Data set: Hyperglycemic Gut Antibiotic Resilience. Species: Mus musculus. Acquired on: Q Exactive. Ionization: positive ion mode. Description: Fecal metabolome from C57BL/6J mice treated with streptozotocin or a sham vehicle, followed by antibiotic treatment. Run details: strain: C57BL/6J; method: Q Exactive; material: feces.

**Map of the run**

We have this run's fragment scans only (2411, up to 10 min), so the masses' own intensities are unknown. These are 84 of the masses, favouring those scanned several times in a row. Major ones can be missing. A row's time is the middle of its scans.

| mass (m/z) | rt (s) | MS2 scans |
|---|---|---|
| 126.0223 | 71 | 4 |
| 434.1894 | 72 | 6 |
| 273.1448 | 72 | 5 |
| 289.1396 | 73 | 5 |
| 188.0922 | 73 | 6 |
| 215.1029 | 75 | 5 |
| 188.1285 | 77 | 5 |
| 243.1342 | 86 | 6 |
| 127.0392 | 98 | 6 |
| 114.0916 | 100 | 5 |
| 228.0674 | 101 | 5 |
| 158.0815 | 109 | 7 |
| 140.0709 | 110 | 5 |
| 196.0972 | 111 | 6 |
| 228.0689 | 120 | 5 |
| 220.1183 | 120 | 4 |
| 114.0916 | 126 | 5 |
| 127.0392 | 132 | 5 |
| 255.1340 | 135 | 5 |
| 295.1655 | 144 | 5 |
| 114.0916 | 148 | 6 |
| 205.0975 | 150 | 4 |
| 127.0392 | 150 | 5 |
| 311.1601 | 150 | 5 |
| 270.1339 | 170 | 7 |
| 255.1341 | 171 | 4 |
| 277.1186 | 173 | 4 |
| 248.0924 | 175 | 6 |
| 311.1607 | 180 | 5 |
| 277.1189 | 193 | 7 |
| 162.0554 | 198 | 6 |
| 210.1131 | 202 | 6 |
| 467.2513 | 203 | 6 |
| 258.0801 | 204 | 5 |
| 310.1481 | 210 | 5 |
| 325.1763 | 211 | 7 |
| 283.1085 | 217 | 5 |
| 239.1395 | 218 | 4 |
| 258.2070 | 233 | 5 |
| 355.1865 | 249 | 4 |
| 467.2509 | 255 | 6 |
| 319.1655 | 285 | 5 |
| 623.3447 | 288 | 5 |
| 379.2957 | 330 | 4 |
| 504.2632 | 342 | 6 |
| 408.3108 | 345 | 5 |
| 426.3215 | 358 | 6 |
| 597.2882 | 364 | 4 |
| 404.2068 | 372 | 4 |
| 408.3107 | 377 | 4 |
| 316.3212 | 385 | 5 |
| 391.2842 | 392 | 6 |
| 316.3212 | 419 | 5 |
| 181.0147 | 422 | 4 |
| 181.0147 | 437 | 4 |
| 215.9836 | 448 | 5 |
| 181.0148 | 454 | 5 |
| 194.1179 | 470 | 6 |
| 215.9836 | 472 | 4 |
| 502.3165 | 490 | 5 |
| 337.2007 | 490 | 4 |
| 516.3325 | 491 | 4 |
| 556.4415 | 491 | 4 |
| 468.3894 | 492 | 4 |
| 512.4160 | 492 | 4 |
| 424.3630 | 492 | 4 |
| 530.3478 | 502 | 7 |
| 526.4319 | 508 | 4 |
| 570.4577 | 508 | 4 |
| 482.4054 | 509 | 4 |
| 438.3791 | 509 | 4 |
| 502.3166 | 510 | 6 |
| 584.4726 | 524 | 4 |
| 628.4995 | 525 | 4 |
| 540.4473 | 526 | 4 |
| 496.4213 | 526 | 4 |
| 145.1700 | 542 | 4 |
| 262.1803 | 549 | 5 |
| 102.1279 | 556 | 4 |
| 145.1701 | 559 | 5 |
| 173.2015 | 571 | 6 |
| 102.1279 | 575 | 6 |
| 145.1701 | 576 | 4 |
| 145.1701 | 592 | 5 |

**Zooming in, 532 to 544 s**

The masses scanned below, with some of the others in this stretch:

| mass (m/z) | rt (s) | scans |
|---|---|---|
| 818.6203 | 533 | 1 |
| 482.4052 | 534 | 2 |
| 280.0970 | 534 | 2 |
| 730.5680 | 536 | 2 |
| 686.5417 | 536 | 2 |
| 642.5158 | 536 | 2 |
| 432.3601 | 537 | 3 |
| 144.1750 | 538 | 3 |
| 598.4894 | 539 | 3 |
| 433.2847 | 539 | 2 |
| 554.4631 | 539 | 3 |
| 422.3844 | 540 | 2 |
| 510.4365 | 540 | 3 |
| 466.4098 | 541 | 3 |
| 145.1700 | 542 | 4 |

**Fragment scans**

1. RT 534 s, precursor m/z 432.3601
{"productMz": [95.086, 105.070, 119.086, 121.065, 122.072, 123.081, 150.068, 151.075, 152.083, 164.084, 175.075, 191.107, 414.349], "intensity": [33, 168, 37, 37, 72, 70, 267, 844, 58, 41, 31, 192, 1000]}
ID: Precursor loses H2O to 414.349. Ranked ion formulas (unconfirmed): C26H46N3O2+, score 0.72. The first would be C26H45N3O2 as [M+H]+. If C26H46N3O2+: assigned product ions: 414.349 C26H44N3O+, 191.107 C12H15O2+, 151.075 C9H11O2+, 123.081 C8H11O+, 105.070 C8H9+. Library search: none.

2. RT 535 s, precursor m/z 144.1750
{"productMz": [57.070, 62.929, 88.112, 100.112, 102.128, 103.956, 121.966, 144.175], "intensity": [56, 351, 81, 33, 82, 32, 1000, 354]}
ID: Best ion formula, uncertain: C9H22N+. Some main peaks are unassigned, so the spectrum may be mixed.

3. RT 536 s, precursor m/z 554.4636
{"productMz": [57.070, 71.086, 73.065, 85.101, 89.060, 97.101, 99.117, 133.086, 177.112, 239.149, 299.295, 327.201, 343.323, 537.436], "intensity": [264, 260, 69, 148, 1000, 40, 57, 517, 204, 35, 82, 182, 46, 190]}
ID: Tentatively CCCCCCCCCCCCCCCOCCOCCOCCOCCOCCOCCOCCO or a related isomer (C29H60O8, [M+NH4]+). Confidence 0.64. Likely class: Organooxygen compounds.
Fragment ions: 537.436: C29H61O8+ loss of NH3; 327.201: C14H31O8+; 299.295: C19H39O2+; 99.117: C7H15+; 85.101: C6H13+; 73.065: C4H9O+; 71.086: C5H11+; 57.070: C4H9+

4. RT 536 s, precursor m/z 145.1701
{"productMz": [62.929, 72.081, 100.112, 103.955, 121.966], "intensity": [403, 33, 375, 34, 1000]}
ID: Ion C8H21N2+, likely [M+H]+ of C8H20N2; structure open. Some main peaks are unassigned, so the spectrum may be mixed.

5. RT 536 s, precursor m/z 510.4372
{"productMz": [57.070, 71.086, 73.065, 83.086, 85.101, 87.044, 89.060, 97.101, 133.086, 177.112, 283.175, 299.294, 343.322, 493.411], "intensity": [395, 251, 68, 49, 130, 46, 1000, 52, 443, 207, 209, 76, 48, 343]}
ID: Tentatively CCCCCCCCCCCCCCCOCCOCCOCCOCCOCCOCCO or a related isomer (C27H56O7, [M+NH4]+). Confidence 0.57.
Fragment ions: 493.411: C27H57O7+ loss of NH3; 283.175: C12H27O7+; 97.101: C7H13+; 87.044: C4H7O2+; 85.101: C6H13+; 83.086: C6H11+; 73.065: C4H9O+; 71.086: C5H11+; 57.070: C4H9+

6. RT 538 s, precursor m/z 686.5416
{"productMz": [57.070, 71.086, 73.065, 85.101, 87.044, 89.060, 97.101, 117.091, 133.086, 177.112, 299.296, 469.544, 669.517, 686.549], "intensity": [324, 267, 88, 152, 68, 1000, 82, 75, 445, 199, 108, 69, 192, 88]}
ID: Tentatively CCCCCCCCCCCCCCCOCCOCCOCCOCCOCCOCCOCCOCCOCCOCCO or a related isomer (C35H72O11, [M+NH4]+). Confidence 0.52. Likely class: Organooxygen compounds.
Ranked candidates for C35H72O11 [M+NH4]+: CCCCCCCCCCCCCCCOCCOCCOCCOCCOCCOCCOCCOCCOCCOCCO, p=40%; other, p=60%
Fragment ions: 686.549: precursor; 669.517: C35H73O11+ loss of NH3; 299.296: C19H39O2+; 177.112: C8H17O4+; 133.086: C6H13O3+; 117.091: C6H13O2+; 97.101: C7H13+; 89.060: C4H9O2+; 87.044: C4H7O2+; 85.101: C6H13+; 73.065: C4H9O+; 71.086: C5H11+; 57.070: C4H9+

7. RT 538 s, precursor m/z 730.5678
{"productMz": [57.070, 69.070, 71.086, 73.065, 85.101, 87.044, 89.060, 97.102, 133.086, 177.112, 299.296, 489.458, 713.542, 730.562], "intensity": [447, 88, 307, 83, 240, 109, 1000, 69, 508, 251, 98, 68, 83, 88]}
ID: Tentatively CCCCCCCCCCCCCCCOCCOCCOCCOCCOCCOCCOCCOCCOCCOCCOCCO or a related isomer (C37H76O12, [M+NH4]+). Confidence 0.53. Likely class: Organooxygen compounds.
Fragment ions: 730.562: precursor; 713.542: C37H77O12+ loss of NH3; 299.296: C19H39O2+; 177.112: C8H17O4+; 133.086: C6H13O3+; 97.102: C7H13+; 89.060: C4H9O2+; 87.044: C4H7O2+; 85.101: C6H13+; 73.065: C4H9O+; 71.086: C5H11+; 69.070: C5H9+; 57.070: C4H9+

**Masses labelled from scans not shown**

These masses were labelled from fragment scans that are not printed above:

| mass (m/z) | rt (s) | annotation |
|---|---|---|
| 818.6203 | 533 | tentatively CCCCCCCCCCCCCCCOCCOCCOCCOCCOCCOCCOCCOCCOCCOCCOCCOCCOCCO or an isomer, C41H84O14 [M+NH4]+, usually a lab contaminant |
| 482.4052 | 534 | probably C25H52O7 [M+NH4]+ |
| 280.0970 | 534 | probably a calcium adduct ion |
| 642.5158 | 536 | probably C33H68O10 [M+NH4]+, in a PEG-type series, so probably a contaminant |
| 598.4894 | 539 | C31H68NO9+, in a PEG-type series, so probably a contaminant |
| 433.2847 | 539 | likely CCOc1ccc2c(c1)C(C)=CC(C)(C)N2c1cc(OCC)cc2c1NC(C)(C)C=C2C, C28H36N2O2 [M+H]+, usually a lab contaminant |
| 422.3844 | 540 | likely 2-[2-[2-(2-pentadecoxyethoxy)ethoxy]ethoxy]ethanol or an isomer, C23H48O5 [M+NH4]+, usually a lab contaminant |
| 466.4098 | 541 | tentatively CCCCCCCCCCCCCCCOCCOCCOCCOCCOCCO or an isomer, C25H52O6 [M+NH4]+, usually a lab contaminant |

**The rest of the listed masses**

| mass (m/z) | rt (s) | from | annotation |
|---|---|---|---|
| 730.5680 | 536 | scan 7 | tentatively CCCCCCCCCCCCCCCOCCOCCOCCOCCOCCOCCOCCOCCOCCOCCOCCO or an isomer, C37H76O12 [M+NH4]+, usually a lab contaminant |
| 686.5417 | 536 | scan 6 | tentatively CCCCCCCCCCCCCCCOCCOCCOCCOCCOCCOCCOCCOCCOCCOCCO or an isomer, C35H72O11 [M+NH4]+, usually a lab contaminant |
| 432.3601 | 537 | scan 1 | unlabelled |
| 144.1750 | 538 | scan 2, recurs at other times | tentatively C9H22N+ (the spectrum may be mixed) (perhaps background, or a peak's tail) |
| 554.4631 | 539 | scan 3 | tentatively CCCCCCCCCCCCCCCOCCOCCOCCOCCOCCOCCOCCO or an isomer, C29H60O8 [M+NH4]+, usually a lab contaminant |
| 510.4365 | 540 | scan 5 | tentatively CCCCCCCCCCCCCCCOCCOCCOCCOCCOCCOCCO or an isomer, C27H56O7 [M+NH4]+, usually a lab contaminant |
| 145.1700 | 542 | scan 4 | probably C8H20N2 [M+H]+ (the spectrum may be mixed) |